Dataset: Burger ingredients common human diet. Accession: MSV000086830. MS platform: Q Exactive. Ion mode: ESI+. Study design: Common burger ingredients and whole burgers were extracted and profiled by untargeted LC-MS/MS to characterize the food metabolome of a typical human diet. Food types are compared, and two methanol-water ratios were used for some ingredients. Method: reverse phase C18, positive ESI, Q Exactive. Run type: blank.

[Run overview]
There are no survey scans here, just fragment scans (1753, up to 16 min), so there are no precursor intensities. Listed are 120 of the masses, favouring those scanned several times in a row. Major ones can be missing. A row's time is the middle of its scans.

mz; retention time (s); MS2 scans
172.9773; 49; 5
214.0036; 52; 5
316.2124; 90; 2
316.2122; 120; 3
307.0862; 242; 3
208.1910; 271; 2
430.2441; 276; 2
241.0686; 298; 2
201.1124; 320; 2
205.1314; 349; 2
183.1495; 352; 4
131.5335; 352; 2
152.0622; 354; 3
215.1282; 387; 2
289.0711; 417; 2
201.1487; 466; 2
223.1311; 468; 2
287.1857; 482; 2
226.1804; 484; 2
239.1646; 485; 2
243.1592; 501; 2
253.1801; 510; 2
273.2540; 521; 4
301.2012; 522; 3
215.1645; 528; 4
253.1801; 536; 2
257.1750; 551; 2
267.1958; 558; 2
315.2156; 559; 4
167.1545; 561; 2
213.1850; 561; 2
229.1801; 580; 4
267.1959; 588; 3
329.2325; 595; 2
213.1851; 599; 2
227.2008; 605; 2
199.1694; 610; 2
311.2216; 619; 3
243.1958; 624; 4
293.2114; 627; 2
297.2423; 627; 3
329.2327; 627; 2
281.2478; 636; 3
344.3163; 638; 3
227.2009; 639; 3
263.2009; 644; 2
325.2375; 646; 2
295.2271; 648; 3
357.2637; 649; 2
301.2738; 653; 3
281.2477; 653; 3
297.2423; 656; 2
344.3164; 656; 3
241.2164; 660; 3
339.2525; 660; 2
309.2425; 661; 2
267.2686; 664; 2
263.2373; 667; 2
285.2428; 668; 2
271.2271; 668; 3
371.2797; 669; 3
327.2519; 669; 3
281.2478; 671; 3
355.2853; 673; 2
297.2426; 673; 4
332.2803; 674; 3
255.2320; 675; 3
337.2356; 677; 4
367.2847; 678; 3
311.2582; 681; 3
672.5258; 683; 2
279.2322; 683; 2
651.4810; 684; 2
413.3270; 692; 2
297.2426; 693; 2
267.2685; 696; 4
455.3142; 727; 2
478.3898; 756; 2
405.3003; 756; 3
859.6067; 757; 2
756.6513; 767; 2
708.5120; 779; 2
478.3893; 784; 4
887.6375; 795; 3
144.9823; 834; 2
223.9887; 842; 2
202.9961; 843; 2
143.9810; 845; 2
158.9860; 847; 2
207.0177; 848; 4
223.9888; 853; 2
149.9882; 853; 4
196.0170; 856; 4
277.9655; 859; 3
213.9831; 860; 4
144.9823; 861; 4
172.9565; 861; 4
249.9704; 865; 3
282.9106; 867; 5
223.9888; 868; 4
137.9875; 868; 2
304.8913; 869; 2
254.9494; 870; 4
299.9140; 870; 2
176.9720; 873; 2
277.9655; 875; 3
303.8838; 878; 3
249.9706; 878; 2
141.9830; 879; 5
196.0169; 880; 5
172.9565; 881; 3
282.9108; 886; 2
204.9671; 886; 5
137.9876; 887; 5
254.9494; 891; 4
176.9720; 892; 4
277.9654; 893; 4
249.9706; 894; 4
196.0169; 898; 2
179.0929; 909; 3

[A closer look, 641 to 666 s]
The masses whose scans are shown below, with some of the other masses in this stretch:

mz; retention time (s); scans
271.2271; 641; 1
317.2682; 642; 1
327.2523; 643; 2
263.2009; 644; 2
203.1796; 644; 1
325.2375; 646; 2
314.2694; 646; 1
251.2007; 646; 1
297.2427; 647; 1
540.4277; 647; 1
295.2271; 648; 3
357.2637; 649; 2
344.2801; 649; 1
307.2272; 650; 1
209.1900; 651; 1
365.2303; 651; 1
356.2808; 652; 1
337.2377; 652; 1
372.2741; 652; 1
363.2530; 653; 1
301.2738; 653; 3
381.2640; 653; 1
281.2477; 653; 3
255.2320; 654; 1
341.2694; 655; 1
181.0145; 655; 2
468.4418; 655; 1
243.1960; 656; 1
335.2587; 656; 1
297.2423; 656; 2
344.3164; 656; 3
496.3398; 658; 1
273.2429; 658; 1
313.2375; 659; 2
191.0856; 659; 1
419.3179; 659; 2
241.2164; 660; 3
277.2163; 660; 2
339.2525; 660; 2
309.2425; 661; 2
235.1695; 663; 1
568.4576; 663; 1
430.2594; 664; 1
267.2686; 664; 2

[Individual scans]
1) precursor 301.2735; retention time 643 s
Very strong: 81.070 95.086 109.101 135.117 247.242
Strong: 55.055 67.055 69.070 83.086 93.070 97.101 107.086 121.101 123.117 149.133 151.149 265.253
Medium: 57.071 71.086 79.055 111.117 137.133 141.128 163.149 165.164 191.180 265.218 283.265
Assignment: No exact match. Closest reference: MG 18:1 ([M+H]+ 357.2999), shifted by -56.0262 (-C3H4O). Ion C18H37O3+, neutral C18H36O3. The formula is firmer than the structure.
Annotated peaks:
- 265.253 C18H33O+
- 247.242 C18H31+
- 165.164 C12H21+
- 163.149 C12H19+
- 151.149 C11H19+
- 149.133 C11H17+
- 137.133 C10H17+
- 135.117 C10H15+
- 123.117 C9H15+
- 111.117 C8H15+
- 109.101 C8H13+
- 107.086 C8H11+
- 97.101 C7H13+
- 95.086 C7H11+
- 93.070 C7H9+
- 83.086 C6H11+
- 81.070 C6H9+
- 79.055 C6H7+
- 71.086 C5H11+
- 69.070 C5H9+
- 67.055 C5H7+
- 57.071 C4H9+
- 55.055 C4H7+

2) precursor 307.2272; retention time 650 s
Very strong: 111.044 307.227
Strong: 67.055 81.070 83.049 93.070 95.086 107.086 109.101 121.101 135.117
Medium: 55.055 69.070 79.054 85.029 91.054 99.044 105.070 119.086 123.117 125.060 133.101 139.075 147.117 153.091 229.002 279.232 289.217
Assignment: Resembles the [M+H-H2O]+ spectrum of FA 18:2 (m/z 263.2369); the precursor differs by +CO2. That gives C19H31O3+. The formula is firmer than the structure.
Annotated peaks:
- 307.227 precursor
- 153.091 C9H13O2+
- 147.117 C11H15+
- 139.075 C8H11O2+
- 135.117 C10H15+
- 133.101 C10H13+
- 125.060 C7H9O2+
- 123.117 C9H15+
- 119.086 C9H11+
- 111.044 C6H7O2+
- 109.101 C8H13+
- 107.086 C8H11+
- 105.070 C8H9+
- 99.044 C5H7O2+
- 95.086 C7H11+
- 93.070 C7H9+
- 91.054 C7H7+
- 83.049 C5H7O+
- 81.070 C6H9+
- 79.054 C6H7+
- 69.070 C5H9+
- 67.055 C5H7+
- 55.055 C4H7+

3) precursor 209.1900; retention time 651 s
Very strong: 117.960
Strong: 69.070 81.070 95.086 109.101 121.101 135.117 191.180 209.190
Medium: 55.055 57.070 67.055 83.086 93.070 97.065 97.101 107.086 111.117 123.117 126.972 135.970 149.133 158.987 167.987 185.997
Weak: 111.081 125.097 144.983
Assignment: Ion formula C14H25O+; adduct and structure open. Estimated probability 1.00.
Annotated peaks:
- 209.190 precursor
- 191.180 C14H23+
- 149.133 C11H17+
- 135.117 C10H15+
- 123.117 C9H15+
- 111.117 C8H15+
- 109.101 C8H13+
- 107.086 C8H11+
- 97.101 C7H13+
- 97.065 C6H9O+
- 95.086 C7H11+
- 93.070 C7H9+
- 83.086 C6H11+
- 81.070 C6H9+
- 69.070 C5H9+
- 67.055 C5H7+
- 57.070 C4H9+
- 55.055 C4H7+

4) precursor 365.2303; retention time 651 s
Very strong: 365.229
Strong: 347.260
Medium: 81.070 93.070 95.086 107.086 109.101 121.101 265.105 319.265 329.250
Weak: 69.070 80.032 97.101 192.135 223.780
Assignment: Ion formula probably C19H34NaO5+. This ion alone may not settle the call. Estimated probability 0.90.
Annotated peaks:
- 365.229 precursor
- 265.105 C12H18NaO5+
- 109.101 C8H13+
- 107.086 C8H11+
- 97.101 C7H13+
- 95.086 C7H11+
- 93.070 C7H9+
- 81.070 C6H9+
- 69.070 C5H9+

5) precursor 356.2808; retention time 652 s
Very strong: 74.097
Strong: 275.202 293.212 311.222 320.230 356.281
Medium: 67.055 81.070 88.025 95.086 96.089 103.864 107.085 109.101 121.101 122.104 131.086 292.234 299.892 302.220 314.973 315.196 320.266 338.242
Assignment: Ion formula probably C20H38NO4+. This scan alone may not settle the call. Estimated probability 0.84.
Annotated peaks:
- 356.281 precursor
- 311.222 C18H31O4+
- 293.212 C18H29O3+
- 275.202 C18H27O2+
- 131.086 C10H11+
- 109.101 C8H13+
- 107.085 C8H11+
- 95.086 C7H11+
- 81.070 C6H9+
- 74.097 C4H12N+
- 67.055 C5H7+

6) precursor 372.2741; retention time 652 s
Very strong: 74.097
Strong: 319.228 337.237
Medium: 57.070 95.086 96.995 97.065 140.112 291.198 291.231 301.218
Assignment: Ion formula probably C20H38NO5+. This scan alone may not settle the call. Estimated probability 0.63.
Annotated peaks:
- 337.237 C20H33O4+
- 301.218 C20H29O2+
- 97.065 C6H9O+
- 95.086 C7H11+
- 74.097 C4H12N+
- 57.070 C4H9+

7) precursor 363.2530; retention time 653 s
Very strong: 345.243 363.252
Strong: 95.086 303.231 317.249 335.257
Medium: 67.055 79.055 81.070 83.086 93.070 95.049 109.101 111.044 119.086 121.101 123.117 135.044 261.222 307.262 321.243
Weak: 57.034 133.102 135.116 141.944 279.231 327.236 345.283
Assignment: Ion formula C22H35O4+; adduct and structure open. Estimated probability 0.95.
Annotated peaks:
- 363.252 precursor
- 345.243 C22H33O3+
- 321.243 C20H33O3+
- 317.249 C21H33O2+
- 279.231 C18H31O2+
- 261.222 C18H29O+
- 135.116 C10H15+
- 135.044 C8H7O2+
- 133.102 C10H13+
- 123.117 C9H15+
- 119.086 C9H11+
- 111.044 C6H7O2+
- 109.101 C8H13+
- 95.086 C7H11+
- 95.049 C6H7O+
- 93.070 C7H9+
- 83.086 C6H11+
- 81.070 C6H9+
- 79.055 C6H7+
- 67.055 C5H7+
- 57.034 C3H5O+
Candidates for C22H34O4 [M+H]+, with the chance of each:
- CC1C=C(CCCCCCCCCCCCC2=CC(C)OC2=O)C(=O)O1 9%
- CC=CC=CCCCCCCCCCCC(=O)C1=C(O)CCC(O)C1=O 7%
- none of these 84%

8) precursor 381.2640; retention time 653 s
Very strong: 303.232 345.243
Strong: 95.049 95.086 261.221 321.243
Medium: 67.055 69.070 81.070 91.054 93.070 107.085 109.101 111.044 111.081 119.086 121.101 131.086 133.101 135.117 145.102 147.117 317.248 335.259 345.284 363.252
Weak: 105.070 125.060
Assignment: Ion formula C22H37O5+; adduct and structure open. Estimated probability 0.98.
Annotated peaks:
- 345.243 C22H33O3+
- 335.259 C21H35O3+
- 321.243 C20H33O3+
- 317.248 C21H33O2+
- 303.232 C20H31O2+
- 261.221 C18H29O+
- 147.117 C11H15+
- 145.102 C11H13+
- 135.117 C10H15+
- 133.101 C10H13+
- 131.086 C10H11+
- 119.086 C9H11+
- 111.081 C7H11O+
- 111.044 C6H7O2+
- 109.101 C8H13+
- 107.085 C8H11+
- 95.086 C7H11+
- 95.049 C6H7O+
- 93.070 C7H9+
- 91.054 C7H7+
- 81.070 C6H9+
- 69.070 C5H9+
- 67.055 C5H7+

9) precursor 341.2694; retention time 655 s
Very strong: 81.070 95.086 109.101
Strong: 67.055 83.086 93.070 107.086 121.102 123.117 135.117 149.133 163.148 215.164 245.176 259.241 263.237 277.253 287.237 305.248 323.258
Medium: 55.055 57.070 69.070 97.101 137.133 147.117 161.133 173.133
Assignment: Ion formula C20H37O4+; adduct and structure open. Estimated probability 1.00.
Annotated peaks:
- 323.258 C20H35O3+
- 305.248 C20H33O2+
- 287.237 C20H31O+
- 277.253 C19H33O+
- 263.237 C18H31O+
- 259.241 C19H31+
- 215.164 C12H23O3+
- 173.133 C13H17+
- 163.148 C12H19+
- 161.133 C12H17+
- 149.133 C11H17+
- 147.117 C11H15+
- 137.133 C10H17+
- 135.117 C10H15+
- 123.117 C9H15+
- 109.101 C8H13+
- 107.086 C8H11+
- 97.101 C7H13+
- 95.086 C7H11+
- 93.070 C7H9+
- 83.086 C6H11+
- 81.070 C6H9+
- 69.070 C5H9+
- 67.055 C5H7+
- 57.070 C4H9+
- 55.055 C4H7+

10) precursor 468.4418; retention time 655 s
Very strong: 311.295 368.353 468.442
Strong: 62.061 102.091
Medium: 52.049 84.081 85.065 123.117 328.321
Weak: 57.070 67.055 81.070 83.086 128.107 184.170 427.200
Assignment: Likely CCCCCCCCCCCCCCCCCC(=O)OCCN1C(C)(C)CC(O)CC1(C)C or a close isomer (C29H57NO3, [M+H]+). Estimated probability 0.72.
Annotated peaks:
- 468.442 precursor
- 368.353 C23H46NO2+
- 328.321 C20H42NO2+
- 311.295 C20H39O2+
- 123.117 C9H15+
- 102.091 C5H12NO+
- 85.065 C5H9O+
- 84.081 C5H10N+
- 81.070 C6H9+
- 62.061 C2H8NO+
- 57.070 C4H9+

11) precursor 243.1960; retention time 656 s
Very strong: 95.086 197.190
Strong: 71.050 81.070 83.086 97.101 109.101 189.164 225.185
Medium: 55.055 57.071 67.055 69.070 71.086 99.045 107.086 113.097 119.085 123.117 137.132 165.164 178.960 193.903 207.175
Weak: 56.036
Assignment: C14H27O3+; most likely C14H26O3 as [M+H]+. No structure assigned. Estimated probability 0.87.
Annotated peaks:
- 225.185 C14H25O2+
- 207.175 C14H23O+
- 197.190 C13H25O+
- 189.164 C14H21+
- 165.164 C12H21+
- 137.132 C10H17+
- 123.117 C9H15+
- 119.085 C9H11+
- 113.097 C7H13O+
- 109.101 C8H13+
- 107.086 C8H11+
- 99.045 C5H7O2+
- 97.101 C7H13+
- 95.086 C7H11+
- 83.086 C6H11+
- 81.070 C6H9+
- 71.086 C5H11+
- 71.050 C4H7O+
- 69.070 C5H9+
- 67.055 C5H7+
- 57.071 C4H9+
- 55.055 C4H7+
Candidates for C14H26O3 [M+H]+, with the chance of each:
- 13-keto myristic acid, CC(=O)CCCCCCCCCCCC(=O)O 11%
- none of these 89%

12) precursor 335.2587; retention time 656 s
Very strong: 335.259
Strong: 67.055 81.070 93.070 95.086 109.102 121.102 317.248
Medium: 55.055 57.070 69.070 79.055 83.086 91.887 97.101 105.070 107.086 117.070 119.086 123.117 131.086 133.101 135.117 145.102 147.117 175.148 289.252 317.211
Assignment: Ion formula C21H35O3+; adduct and structure open. Estimated probability 1.00.
Annotated peaks:
- 335.259 precursor
- 317.248 C21H33O2+
- 289.252 C20H33O+
- 175.148 C13H19+
- 147.117 C11H15+
- 145.102 C11H13+
- 135.117 C10H15+
- 133.101 C10H13+
- 131.086 C10H11+
- 123.117 C9H15+
- 119.086 C9H11+
- 117.070 C9H9+
- 109.102 C8H13+
- 107.086 C8H11+
- 105.070 C8H9+
- 97.101 C7H13+
- 95.086 C7H11+
- 93.070 C7H9+
- 83.086 C6H11+
- 81.070 C6H9+
- 79.055 C6H7+
- 69.070 C5H9+
- 67.055 C5H7+
- 57.070 C4H9+
- 55.055 C4H7+

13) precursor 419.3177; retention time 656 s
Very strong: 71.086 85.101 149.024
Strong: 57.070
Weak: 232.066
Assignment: Low-mass fragments fit 85.101 C6H13+, 71.086 C5H11+, 57.070 C4H9+. No formula scored well. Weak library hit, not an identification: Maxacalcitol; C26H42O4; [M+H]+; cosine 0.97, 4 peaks.

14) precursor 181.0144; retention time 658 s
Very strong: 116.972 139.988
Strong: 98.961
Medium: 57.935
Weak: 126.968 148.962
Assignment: Reads as inorganic or metal-containing ion. Estimated probability 0.80.

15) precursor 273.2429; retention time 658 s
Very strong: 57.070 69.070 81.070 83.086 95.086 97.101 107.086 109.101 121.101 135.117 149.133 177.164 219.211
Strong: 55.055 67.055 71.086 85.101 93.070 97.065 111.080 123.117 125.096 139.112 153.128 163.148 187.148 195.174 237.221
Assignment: C16H33O3+; most likely C16H32O3 as [M+H]+. No structure assigned. Estimated probability 0.98.
Annotated peaks:
- 237.221 C16H29O+
- 219.211 C16H27+
- 195.174 C13H23O+
- 177.164 C13H21+
- 149.133 C11H17+
- 139.112 C9H15O+
- 135.117 C10H15+
- 125.096 C8H13O+
- 123.117 C9H15+
- 111.080 C7H11O+
- 109.101 C8H13+
- 107.086 C8H11+
- 97.101 C7H13+
- 97.065 C6H9O+
- 95.086 C7H11+
- 93.070 C7H9+
- 85.101 C6H13+
- 83.086 C6H11+
- 81.070 C6H9+
- 71.086 C5H11+
- 69.070 C5H9+
- 67.055 C5H7+
- 57.070 C4H9+
- 55.055 C4H7+
Candidates for C16H32O3 [M+H]+, with the chance of each:
- 16-hydroxypalmitic acid, O=C(O)CCCCCCCCCCCCCCCO 15%
- none of these 85%

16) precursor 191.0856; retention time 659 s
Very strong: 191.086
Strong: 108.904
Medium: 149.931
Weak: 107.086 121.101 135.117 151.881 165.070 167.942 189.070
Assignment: No formula scored well. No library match.

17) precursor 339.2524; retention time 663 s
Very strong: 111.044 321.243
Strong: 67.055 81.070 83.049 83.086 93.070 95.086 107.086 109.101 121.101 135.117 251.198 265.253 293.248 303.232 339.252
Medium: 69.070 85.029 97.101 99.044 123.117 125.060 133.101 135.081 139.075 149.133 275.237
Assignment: Ion formula probably C20H35O4+. Estimated probability 0.87.
Annotated peaks:
- 339.252 precursor
- 321.243 C20H33O3+
- 303.232 C20H31O2+
- 293.248 C19H33O2+
- 275.237 C19H31O+
- 265.253 C18H33O+
- 149.133 C11H17+
- 139.075 C8H11O2+
- 135.117 C10H15+
- 135.081 C9H11O+
- 133.101 C10H13+
- 125.060 C7H9O2+
- 123.117 C9H15+
- 111.044 C6H7O2+
- 109.101 C8H13+
- 107.086 C8H11+
- 99.044 C5H7O2+
- 97.101 C7H13+
- 95.086 C7H11+
- 93.070 C7H9+
- 85.029 C4H5O2+
- 83.086 C6H11+
- 83.049 C5H7O+
- 81.070 C6H9+
- 69.070 C5H9+
- 67.055 C5H7+

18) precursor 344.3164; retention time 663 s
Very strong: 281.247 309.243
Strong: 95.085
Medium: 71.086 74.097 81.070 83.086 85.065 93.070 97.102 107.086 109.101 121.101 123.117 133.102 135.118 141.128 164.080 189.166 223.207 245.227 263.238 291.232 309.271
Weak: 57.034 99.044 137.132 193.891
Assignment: Ion formula probably C20H42NO3+. Estimated probability 0.78.
Annotated peaks:
- 281.247 C18H33O2+
- 263.238 C18H31O+
- 245.227 C18H29+
- 141.128 C9H17O+
- 135.118 C10H15+
- 133.102 C10H13+
- 123.117 C9H15+
- 109.101 C8H13+
- 107.086 C8H11+
- 97.102 C7H13+
- 95.085 C7H11+
- 93.070 C7H9+
- 85.065 C5H9O+
- 83.086 C6H11+
- 81.070 C6H9+
- 71.086 C5H11+

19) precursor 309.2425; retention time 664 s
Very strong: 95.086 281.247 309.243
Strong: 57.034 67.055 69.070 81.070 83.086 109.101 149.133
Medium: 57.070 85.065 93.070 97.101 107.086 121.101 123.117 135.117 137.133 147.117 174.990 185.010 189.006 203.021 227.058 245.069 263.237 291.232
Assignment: Ion formula C19H33O3+; adduct and structure open. Estimated probability 0.99.
Annotated peaks:
- 309.243 precursor
- 291.232 C19H31O2+
- 281.247 C18H33O2+
- 263.237 C18H31O+
- 149.133 C11H17+
- 147.117 C11H15+
- 137.133 C10H17+
- 135.117 C10H15+
- 123.117 C9H15+
- 109.101 C8H13+
- 107.086 C8H11+
- 97.101 C7H13+
- 95.086 C7H11+
- 93.070 C7H9+
- 85.065 C5H9O+
- 83.086 C6H11+
- 81.070 C6H9+
- 69.070 C5H9+
- 67.055 C5H7+
- 57.070 C4H9+
- 57.034 C3H5O+

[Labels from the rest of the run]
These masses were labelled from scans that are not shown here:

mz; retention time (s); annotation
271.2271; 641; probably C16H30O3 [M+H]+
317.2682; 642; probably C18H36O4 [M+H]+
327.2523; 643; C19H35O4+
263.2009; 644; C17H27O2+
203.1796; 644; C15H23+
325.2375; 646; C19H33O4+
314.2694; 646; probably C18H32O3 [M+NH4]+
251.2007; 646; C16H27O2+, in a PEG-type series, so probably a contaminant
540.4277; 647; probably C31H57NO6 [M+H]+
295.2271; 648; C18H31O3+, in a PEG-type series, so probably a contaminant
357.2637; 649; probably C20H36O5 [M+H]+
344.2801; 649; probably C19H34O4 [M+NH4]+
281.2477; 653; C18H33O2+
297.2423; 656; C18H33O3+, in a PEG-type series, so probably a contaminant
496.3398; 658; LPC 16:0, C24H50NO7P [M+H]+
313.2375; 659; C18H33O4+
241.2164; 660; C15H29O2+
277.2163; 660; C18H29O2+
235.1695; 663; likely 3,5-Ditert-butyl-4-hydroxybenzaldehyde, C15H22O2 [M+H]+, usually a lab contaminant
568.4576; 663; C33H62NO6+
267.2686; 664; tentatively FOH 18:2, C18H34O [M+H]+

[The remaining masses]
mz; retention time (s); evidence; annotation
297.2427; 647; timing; probably [M+H]+ of the molecule that gives 314.2694 (C18H32O3)
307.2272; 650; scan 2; C19H31O3+
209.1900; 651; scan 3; C14H25O+, in a PEG-type series, so probably a contaminant
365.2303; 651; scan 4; tentatively C19H34NaO5+
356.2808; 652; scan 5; tentatively C20H38NO4+
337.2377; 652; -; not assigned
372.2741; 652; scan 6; tentatively C20H38NO5+
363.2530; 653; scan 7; C22H35O4+
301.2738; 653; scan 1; probably C18H36O3 [M+H]+
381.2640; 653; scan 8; C22H37O5+
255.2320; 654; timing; probably [M+H-H2O]+ of the molecule that gives 273.2429 (C16H32O3)
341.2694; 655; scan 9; C20H37O4+, in a PEG-type series, so probably a contaminant
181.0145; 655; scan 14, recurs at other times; probably an inorganic or metal-containing ion (perhaps background, or a peak's tail)
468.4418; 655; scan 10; likely CCCCCCCCCCCCCCCCCC(=O)OCCN1C(C)(C)CC(O)CC1(C)C or an isomer, C29H57NO3 [M+H]+, usually a lab contaminant
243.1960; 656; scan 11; probably C14H26O3 [M+H]+
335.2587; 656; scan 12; C21H35O3+
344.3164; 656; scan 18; tentatively C20H42NO3+
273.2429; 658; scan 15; probably C16H32O3 [M+H]+
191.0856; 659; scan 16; not assigned
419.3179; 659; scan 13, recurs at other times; not assigned (perhaps background, or a peak's tail)
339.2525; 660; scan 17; tentatively C20H35O4+, in a PEG-type series, so probably a contaminant
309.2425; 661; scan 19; C19H33O3+
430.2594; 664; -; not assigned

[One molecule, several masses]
- At 646 s, 2 masses probably come from one molecule, C18H32O3: 314.2694 [M+NH4]+ and 297.2427 [M+H]+.
- At 658 s, 2 masses probably come from one molecule, C16H32O3: 273.2429 [M+H]+ and 255.2320 [M+H-H2O]+.